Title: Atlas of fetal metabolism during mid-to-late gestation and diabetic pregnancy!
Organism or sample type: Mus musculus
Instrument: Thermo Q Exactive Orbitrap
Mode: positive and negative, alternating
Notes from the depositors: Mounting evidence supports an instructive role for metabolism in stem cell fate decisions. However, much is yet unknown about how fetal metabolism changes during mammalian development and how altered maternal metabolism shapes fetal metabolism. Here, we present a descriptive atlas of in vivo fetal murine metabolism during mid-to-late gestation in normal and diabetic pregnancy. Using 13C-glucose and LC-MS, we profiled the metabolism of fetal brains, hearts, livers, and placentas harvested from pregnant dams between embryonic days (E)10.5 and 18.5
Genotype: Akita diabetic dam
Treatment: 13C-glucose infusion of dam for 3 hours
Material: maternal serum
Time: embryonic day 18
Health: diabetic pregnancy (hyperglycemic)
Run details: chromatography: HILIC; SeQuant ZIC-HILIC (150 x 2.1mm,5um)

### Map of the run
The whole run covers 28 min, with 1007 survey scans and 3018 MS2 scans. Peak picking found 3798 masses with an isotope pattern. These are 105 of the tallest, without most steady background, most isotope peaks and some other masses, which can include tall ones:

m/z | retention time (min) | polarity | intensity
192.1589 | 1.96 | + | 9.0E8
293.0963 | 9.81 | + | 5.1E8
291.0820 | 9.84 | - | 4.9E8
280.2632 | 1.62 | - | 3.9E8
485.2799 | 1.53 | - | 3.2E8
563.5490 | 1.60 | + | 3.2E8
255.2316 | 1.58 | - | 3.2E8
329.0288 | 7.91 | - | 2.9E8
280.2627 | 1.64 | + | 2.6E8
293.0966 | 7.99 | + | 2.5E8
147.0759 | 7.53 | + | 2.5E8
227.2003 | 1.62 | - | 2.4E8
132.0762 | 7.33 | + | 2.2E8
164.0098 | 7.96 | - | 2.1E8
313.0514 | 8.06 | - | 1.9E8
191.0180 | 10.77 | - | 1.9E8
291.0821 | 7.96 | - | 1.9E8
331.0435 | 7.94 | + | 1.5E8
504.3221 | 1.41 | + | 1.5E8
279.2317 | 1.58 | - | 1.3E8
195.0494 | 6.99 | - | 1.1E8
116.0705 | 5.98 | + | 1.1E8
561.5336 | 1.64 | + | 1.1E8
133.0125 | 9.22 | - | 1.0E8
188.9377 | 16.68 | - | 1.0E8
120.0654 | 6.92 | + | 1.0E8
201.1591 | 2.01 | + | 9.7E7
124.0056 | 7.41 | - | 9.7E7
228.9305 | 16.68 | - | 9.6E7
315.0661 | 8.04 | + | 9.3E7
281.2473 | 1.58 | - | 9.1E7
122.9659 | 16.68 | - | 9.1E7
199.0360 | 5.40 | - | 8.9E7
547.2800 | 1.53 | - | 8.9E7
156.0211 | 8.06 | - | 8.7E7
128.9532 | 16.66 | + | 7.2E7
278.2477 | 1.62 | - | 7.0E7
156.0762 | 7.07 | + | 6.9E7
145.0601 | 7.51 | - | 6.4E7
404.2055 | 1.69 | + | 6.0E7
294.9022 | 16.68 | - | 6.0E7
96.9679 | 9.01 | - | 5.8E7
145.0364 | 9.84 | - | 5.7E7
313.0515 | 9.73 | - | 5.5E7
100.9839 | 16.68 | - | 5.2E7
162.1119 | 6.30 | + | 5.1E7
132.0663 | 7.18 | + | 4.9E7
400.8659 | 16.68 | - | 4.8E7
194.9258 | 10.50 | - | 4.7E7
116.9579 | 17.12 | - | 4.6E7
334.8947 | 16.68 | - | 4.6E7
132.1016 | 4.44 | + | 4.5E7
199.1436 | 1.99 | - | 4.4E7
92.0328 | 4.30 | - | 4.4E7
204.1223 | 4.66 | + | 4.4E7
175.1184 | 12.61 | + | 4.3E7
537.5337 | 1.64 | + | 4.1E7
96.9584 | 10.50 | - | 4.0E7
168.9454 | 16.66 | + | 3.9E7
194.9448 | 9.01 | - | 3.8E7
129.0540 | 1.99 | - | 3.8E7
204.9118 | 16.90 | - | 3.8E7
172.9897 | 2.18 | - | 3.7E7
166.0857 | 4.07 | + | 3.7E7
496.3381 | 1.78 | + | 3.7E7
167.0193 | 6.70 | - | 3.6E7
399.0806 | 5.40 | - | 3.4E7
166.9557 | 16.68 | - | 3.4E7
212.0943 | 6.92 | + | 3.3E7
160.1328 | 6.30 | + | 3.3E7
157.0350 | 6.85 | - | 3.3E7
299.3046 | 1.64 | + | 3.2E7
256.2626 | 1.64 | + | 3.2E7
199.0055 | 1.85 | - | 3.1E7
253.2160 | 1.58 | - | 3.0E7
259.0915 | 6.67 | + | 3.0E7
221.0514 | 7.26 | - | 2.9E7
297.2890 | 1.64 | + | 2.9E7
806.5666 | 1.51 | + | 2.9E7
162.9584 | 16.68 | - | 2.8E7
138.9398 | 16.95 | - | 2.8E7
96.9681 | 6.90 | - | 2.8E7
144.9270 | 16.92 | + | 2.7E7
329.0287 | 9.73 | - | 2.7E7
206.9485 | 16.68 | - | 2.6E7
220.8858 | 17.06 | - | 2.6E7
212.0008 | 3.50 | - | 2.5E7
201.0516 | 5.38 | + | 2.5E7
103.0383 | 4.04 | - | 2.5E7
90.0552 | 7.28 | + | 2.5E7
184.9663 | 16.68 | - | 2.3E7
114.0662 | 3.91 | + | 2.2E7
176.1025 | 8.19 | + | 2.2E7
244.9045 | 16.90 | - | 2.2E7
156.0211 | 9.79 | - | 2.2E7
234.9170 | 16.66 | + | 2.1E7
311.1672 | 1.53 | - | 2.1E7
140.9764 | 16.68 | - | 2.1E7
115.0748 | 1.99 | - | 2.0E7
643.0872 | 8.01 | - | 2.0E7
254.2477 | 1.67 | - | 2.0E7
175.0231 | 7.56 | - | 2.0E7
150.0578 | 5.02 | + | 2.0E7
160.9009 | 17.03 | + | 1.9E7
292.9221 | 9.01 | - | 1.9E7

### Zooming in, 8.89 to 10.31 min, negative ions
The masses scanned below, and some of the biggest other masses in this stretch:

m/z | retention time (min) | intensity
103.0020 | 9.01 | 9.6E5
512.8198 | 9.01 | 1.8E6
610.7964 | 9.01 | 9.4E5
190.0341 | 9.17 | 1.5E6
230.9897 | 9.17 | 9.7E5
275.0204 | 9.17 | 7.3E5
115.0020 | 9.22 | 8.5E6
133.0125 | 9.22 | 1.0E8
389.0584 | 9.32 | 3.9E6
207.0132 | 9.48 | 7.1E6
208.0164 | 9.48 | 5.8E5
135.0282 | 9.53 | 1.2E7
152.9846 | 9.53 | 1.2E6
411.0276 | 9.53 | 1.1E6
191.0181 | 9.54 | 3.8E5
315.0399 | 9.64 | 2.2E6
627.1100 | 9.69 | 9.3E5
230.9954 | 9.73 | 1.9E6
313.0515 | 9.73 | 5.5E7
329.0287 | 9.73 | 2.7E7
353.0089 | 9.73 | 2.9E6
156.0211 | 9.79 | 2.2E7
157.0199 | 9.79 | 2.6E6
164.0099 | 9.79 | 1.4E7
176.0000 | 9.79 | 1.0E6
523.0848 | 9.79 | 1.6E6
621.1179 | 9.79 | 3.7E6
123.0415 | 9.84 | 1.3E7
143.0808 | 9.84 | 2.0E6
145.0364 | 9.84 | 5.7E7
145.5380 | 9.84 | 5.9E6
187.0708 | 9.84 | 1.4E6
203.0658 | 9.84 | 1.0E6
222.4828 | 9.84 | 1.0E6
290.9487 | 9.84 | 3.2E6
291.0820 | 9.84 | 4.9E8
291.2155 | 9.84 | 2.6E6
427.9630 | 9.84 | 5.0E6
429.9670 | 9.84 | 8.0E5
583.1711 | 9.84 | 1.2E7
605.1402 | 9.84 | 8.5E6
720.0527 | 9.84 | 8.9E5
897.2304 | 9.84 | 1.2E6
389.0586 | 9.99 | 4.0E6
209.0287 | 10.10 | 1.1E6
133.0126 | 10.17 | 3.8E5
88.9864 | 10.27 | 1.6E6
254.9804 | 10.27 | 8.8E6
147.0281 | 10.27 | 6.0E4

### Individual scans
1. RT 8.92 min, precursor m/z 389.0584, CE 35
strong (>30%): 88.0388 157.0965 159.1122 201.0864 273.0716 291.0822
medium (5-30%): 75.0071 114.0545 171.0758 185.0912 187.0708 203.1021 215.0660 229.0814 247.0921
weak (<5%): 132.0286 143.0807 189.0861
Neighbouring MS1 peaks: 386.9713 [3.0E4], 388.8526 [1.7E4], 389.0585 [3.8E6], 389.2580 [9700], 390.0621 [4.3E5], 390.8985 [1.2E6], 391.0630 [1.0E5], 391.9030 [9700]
Ion formula probably C10H18N2O12P-. (p = 0.53).
Chance of each structure for C10H19N2O12P [M-H]-: O=C(O)CN(CCN(CC(=O)O)CC(O)(O)OP(=O)(O)O)CC(=O)O (in silico) (13%) | something else (87%)
Assigned peaks: 75.0071 C2H3O3- | 88.0388 C3H6NO2- | 114.0545 C5H8NO2- | 132.0286 C4H6NO4- | 171.0758 C7H11N2O3- | 185.0912 C8H13N2O3- | 187.0708 C7H11N2O4- | 189.0861 C7H13N2O4- | 201.0864 C8H13N2O4- | 203.1021 C8H15N2O4- | 215.0660 C8H11N2O5- | 229.0814 C9H13N2O5- | 247.0921 C9H15N2O6- | 273.0716 C8H18O8P- | 291.0822 C10H15N2O8- (loss of H3PO4)

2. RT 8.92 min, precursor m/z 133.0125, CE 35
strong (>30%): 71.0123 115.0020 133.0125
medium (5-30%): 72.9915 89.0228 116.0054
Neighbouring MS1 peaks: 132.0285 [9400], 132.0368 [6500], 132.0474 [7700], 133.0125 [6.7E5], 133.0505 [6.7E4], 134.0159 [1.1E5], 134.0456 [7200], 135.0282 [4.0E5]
[M-H]- of Malic acid (C4H6O5); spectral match. C(C(=O)O)C(O)C(=O)O. Class: Organic acids and derivatives > Hydroxy acids and derivatives.
Assigned peaks: 71.0123 C3H3O2- (loss of CH2O3) | 72.9915 C2HO3- (loss of C2H4O2) | 89.0228 C3H5O3- (loss of CO2) | 115.0020 C4H3O4- (loss of H2O)

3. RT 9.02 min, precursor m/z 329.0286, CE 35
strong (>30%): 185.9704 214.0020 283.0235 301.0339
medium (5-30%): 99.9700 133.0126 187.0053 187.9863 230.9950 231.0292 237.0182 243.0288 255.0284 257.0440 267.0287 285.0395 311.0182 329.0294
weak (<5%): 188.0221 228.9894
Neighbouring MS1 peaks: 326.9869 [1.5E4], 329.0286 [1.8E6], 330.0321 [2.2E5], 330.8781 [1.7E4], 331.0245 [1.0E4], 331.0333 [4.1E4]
Composition C10H10N4O7P-; not identified further. This ion alone may not settle the call. (p = 0.92).
Assigned peaks: 185.9704 C4HN3O4P- | 187.9863 C4H3N3O4P- | 188.0221 C5H7N3O3P- | 214.0020 C6H5N3O4P- | 228.9894 C8H6O6P- | 231.0292 C6H8N4O4P- (loss of C4H2O3) | 243.0288 C7H8N4O4P- (loss of C3H2O3) | 255.0284 C8H8N4O4P- (loss of C2H2O3) | 267.0287 C9H8N4O4P- (loss of CH2O3) | 283.0235 C9H8N4O5P- (loss of CH2O2) | 285.0395 C9H10N4O5P- (loss of CO2) | 301.0339 C9H10N4O6P- (loss of CO) | 311.0182 C10H8N4O6P- (loss of H2O) | 329.0294 C10H10N4O7P- (precursor)

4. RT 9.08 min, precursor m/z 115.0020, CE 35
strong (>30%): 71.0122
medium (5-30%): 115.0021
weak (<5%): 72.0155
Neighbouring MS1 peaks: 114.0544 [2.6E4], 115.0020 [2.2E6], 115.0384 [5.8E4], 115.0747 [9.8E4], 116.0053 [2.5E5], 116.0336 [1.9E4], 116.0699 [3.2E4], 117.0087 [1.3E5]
Comes out with scan 2, and together they fit one molecule, C4H6O5, as [M-H]- there and [M-H-H2O]- here. So this ion is probably C4H3O4-.
Assigned peaks: 71.0122 C3H3O2- (loss of CO2) | 115.0021 C4H3O4- (precursor)

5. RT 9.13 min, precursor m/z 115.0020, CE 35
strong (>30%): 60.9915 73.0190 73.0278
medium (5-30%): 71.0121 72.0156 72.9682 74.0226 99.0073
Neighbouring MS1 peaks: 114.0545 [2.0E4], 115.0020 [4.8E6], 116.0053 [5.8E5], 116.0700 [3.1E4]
This mass peaks at the same time as that of scan 2, and the two masses fit one molecule, C4H6O5, as [M-H]- there and [M-H-H2O]- here. That would make the ion C4H3O4-.

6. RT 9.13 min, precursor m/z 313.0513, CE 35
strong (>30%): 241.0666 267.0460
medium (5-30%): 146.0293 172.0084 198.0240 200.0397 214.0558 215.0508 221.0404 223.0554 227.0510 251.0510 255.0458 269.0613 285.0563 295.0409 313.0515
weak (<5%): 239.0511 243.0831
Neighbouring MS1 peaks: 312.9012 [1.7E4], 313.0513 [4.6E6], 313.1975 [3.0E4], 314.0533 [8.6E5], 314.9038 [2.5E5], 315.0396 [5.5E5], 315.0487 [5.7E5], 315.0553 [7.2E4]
Neutral losses: H2O to 295.0409, CO to 285.0563, CH2O2 to 267.0460, C3H2O3 to 227.0510. Formula candidates: C8H13N2O11-, score 0.66; C9H17N2O6S2-, score 0.23; C12H13N2O6S-, score 0.11. Assuming C8H13N2O11-: fragments: 295.0409 C8H11N2O10-, 285.0563 C7H13N2O10-, 269.0613 C7H13N2O9-, 267.0460 C7H11N2O9-, 255.0458 C6H11N2O9-, 251.0510 C7H11N2O8-, 241.0666 C6H13N2O8-, 239.0511 C6H11N2O8-, 227.0510 C5H11N2O8-, 223.0554 C6H11N2O7-, 221.0404 C6H9N2O7-, 215.0508 C4H11N2O8-, 214.0558 C5H12NO8-, 200.0397 C4H10NO8-, 198.0240 C4H8NO8-, 172.0084 C2H6NO8-. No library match.

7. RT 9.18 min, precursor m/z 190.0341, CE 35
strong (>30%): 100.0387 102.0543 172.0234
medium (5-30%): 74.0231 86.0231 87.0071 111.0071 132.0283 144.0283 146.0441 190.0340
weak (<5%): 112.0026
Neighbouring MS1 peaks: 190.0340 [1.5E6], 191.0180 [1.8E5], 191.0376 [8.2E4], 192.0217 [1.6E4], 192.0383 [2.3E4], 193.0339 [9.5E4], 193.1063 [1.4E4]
Composition C6H8NO6-; not identified further.

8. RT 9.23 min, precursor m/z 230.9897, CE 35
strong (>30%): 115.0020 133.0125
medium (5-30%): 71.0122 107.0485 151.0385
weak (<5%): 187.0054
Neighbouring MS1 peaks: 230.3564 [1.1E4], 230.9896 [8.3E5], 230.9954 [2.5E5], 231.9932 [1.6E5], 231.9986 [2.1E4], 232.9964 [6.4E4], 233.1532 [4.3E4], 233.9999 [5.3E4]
Neutral losses: H3PO4 to 133.0125. Low-mass fragments fit 71.0122 C3H3O2-. No formula scored well. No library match.

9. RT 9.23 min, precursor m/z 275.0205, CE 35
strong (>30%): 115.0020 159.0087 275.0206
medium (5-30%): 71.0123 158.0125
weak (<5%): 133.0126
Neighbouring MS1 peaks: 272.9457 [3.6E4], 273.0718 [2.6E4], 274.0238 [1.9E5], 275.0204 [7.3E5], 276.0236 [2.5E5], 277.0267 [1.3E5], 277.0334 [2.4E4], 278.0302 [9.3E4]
Low-mass fragments fit 115.0020 C4H3O4-, 71.0123 C3H3O2-. No formula scored well. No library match.

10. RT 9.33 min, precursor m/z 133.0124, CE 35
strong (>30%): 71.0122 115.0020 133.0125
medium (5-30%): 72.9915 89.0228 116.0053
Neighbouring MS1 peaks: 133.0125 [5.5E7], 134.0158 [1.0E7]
Putatively Malic acid (C4H6O5, [M-H]-): O=C(O)CC(O)C(=O)O. Compound class: Hydroxy acids and derivatives.
Assigned peaks: 71.0122 C3H3O2- (loss of CH2O3) | 72.9915 C2HO3- (loss of C2H4O2) | 89.0228 C3H5O3- (loss of CO2) | 115.0020 C4H3O4- (loss of H2O)

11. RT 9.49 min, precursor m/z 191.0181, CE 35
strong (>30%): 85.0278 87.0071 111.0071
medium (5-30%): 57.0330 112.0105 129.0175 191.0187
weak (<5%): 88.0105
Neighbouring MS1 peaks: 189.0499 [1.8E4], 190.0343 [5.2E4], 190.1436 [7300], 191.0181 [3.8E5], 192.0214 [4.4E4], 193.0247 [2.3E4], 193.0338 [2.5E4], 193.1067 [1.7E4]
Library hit: Citric acid; C6H8O7; [M-H]-; O=C(O)CC(O)(CC(=O)O)C(=O)O. Class: Organic acids and derivatives > Carboxylic acids and derivatives.
Assigned peaks: 57.0330 C3H5O- | 87.0071 C3H3O3- | 111.0071 C5H3O3- (loss of CH4O4) | 191.0187 C6H7O7- (precursor)

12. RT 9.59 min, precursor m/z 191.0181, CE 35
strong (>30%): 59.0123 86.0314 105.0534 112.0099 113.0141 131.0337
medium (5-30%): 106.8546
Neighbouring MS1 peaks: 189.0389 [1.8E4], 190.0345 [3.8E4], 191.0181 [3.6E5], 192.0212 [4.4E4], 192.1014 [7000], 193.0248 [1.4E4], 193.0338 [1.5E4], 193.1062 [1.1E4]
Composition C6H7O7-; not identified further. A better scan would help confirm this. Some main peaks are unassigned, so the spectrum may be mixed.

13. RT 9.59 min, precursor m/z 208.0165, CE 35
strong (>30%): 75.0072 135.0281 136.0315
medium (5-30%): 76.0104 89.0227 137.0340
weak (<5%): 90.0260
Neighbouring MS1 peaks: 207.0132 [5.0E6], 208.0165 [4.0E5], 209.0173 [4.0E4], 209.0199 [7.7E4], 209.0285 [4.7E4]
Ion formula probably C6H7O8-. What was isolated is the M+1 isotope of that ion.

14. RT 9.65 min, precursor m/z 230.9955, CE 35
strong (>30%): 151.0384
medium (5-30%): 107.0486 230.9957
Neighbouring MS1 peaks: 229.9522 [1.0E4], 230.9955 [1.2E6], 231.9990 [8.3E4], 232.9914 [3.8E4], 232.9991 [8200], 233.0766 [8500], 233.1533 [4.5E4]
Ion C8H7O6S-, likely [M-H]- of C8H8O6S; structure open. (p = 0.99).
Chance of each structure for C8H8O6S [M-H]-: 2-[4-(sulfooxy)phenyl]acetic acid, O=C(O)Cc1ccc(OS(=O)(=O)O)cc1 (35%) | 3-Hydroxyphenylaceitic acid sulfate, O=C(O)Cc1cccc(OS(=O)(=O)O)c1 (4%) | something else (61%)
Assigned peaks: 107.0486 C7H7O- | 151.0384 C8H7O3- (loss of SO3) | 230.9957 C8H7O6S- (precursor)

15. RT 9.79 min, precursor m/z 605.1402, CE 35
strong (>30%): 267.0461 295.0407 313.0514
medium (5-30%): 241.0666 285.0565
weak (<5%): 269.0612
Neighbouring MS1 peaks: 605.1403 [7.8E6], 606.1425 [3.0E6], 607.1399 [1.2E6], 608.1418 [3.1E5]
Formula candidates: C28H30O13P-, score 0.48. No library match.

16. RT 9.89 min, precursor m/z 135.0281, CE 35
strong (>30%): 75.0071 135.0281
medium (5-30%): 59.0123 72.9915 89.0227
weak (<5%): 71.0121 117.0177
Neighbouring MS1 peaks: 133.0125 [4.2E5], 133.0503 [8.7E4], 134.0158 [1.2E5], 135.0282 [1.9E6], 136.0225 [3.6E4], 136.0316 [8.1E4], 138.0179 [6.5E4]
Neutral formula C4H8O5 ([M-H]-); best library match Threonic acid, SMILES O=C(O)C(O)C(O)CO. Compound class: Organooxygen compounds.
Assigned peaks: 59.0123 C2H3O2- acetate or sugar cross-ring ion | 72.9915 C2HO3- (loss of C2H6O2) | 75.0071 C2H3O3- (loss of C2H4O2) | 117.0177 C4H5O4- (loss of H2O)

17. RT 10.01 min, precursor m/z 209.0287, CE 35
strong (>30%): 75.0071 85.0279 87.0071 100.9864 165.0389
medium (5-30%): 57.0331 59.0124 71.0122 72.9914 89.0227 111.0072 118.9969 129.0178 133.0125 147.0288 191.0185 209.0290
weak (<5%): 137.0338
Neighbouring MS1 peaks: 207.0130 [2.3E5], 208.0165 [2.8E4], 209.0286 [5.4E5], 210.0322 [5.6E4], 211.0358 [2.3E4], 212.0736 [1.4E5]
Ion C6H9O8-, likely [M-H]- of C6H10O8; structure open. (p = 0.98).
Chance of each structure for C6H10O8 [M-H]-: 2-hydroxy-2-(1,2,3-trihydroxypropyl)propanedioic acid, O=C(O)C(O)(C(=O)O)C(O)C(O)CO (12%) | Mucic acid, O=C(O)C(O)C(O)C(O)C(O)C(=O)O (3%) | something else (85%)
Assigned peaks: 57.0331 C3H5O- | 59.0124 C2H3O2- | 71.0122 C3H3O2- | 75.0071 C2H3O3- | 85.0279 C4H5O2- | 87.0071 C3H3O3- | 100.9864 C3HO4- | 111.0072 C5H3O3- | 118.9969 C3H3O5- (loss of C3H6O3) | 129.0178 C5H5O4- (loss of CH4O4) | 147.0288 C5H7O5- (loss of CH2O3) | 165.0389 C5H9O6- (loss of CO2) | 191.0185 C6H7O7- (loss of H2O) | 209.0290 C6H9O8- (precursor)

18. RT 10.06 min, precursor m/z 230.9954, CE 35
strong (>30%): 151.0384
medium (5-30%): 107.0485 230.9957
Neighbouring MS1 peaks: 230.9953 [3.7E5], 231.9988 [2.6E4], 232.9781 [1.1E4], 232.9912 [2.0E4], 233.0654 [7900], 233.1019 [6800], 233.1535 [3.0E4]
Ion C8H7O6S-, likely [M-H]- of C8H8O6S; structure open. (p = 0.99).
Chance of each structure for C8H8O6S [M-H]-: 2-[4-(sulfooxy)phenyl]acetic acid, O=C(O)Cc1ccc(OS(=O)(=O)O)cc1 (35%) | 3-Hydroxyphenylaceitic acid sulfate, O=C(O)Cc1cccc(OS(=O)(=O)O)c1 (4%) | something else (61%)
Assigned peaks: 151.0384 C8H7O3- (loss of SO3) | 230.9957 C8H7O6S- (precursor)

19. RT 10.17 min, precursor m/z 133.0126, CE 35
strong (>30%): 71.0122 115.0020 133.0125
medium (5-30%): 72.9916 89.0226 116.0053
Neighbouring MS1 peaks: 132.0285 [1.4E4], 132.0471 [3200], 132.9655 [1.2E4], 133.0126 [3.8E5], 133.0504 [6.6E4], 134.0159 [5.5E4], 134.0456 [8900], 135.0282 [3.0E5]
Composition C4H5O5-; not identified further. (p = 0.92).
Assigned peaks: 71.0122 C3H3O2- (loss of CH2O3) | 72.9916 C2HO3- (loss of C2H4O2) | 115.0020 C4H3O4- (loss of H2O)

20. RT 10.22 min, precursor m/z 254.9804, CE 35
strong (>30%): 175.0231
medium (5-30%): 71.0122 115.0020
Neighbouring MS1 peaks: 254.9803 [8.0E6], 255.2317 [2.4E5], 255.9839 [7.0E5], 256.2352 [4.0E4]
Ion C6H7O9S-, likely [M-H]- of C6H8O9S; structure open. (p = 0.99).
Chance of each structure for C6H8O9S [M-H]-: ascorbic acid 2-sulfate, O=C1OC(C(O)CO)C(O)=C1OS(=O)(=O)O (26%) | Ascorbic acid 3-sulfate, O=C1OC(C(O)CO)C(OS(=O)(=O)O)=C1O (8%) | something else (66%)
Assigned peaks: 71.0122 C3H3O2- | 115.0020 C4H3O4- | 175.0231 C6H7O6- (loss of SO3)

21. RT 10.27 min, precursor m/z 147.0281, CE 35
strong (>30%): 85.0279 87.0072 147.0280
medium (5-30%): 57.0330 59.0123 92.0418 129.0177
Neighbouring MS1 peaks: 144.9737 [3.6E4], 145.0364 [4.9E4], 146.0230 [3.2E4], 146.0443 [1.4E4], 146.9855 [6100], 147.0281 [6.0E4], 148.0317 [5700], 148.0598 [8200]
Neutral formula C5H8O5 ([M-H]-); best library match Citramalic acid, SMILES CC(O)(CC(=O)O)C(=O)O. Class: Lipids and lipid-like molecules / Fatty Acyls.
Assigned peaks: 57.0330 C3H5O- (loss of C2H2O4) | 59.0123 C2H3O2- acetate or sugar cross-ring ion | 85.0279 C4H5O2- (loss of CH2O3) | 87.0072 C3H3O3- (loss of C2H4O2) | 129.0177 C5H5O4- (loss of H2O)

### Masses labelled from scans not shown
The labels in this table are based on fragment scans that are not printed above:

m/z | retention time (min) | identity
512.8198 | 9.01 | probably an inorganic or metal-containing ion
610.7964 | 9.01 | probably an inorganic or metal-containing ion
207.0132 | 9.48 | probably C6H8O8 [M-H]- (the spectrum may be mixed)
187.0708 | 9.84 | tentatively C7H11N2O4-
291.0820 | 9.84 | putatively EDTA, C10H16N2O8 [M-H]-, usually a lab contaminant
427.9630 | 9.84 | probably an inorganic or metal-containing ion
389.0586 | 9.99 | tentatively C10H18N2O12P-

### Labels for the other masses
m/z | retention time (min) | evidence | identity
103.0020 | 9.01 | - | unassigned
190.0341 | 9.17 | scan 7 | probably C6H8NO6-
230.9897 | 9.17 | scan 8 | unassigned
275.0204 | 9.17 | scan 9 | unassigned
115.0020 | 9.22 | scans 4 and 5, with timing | probably [M-H-H2O]- of the molecule that gives 133.0125 (putatively Malic acid)
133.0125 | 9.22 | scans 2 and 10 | putatively Malic acid, C4H6O5 [M-H]-
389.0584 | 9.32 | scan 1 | tentatively C10H18N2O12P-
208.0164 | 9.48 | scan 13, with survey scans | probably an isotope peak of 207.0132
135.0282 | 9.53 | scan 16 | putatively Threonic acid, C4H8O5 [M-H]-
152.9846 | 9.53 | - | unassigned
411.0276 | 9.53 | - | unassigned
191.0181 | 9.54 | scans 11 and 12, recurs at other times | putatively Citric acid, C6H8O7 [M-H]- (perhaps background, or a peak's tail)
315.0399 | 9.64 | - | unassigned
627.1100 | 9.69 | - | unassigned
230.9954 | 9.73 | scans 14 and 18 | probably C8H8O6S [M-H]-
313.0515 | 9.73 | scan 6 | unassigned
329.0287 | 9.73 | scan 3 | probably C10H10N4O7P-
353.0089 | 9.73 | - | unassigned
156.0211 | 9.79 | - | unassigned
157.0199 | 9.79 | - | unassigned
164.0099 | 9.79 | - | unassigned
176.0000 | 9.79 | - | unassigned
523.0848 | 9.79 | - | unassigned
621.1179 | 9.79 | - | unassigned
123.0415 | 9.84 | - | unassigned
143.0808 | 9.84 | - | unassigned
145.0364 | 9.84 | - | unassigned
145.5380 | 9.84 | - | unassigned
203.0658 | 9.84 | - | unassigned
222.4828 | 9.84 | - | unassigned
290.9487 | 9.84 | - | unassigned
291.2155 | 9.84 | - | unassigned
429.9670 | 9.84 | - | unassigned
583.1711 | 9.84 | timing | probably [2M-H]- of the molecule that gives 291.0820 (putatively EDTA), usually a lab contaminant
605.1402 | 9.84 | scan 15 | unassigned
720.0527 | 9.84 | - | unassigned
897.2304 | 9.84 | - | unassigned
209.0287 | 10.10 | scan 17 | probably C6H10O8 [M-H]-
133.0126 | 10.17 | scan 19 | C4H5O5-
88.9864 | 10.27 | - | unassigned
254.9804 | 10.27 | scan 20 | probably C6H8O9S [M-H]-
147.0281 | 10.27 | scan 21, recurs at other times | putatively Citramalic acid, C5H8O5 [M-H]- (perhaps background, or a peak's tail)

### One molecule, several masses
- At 9.22 min, 2 masses probably come from one molecule, putatively Malic acid (C4H6O5): 133.0125 [M-H]- and 115.0020 [M-H-H2O]-.
- At 9.84 min, 2 masses probably come from one molecule, putatively EDTA (C10H16N2O8), usually a lab contaminant: 291.0820 [M-H]- and 583.1711 [2M-H]-.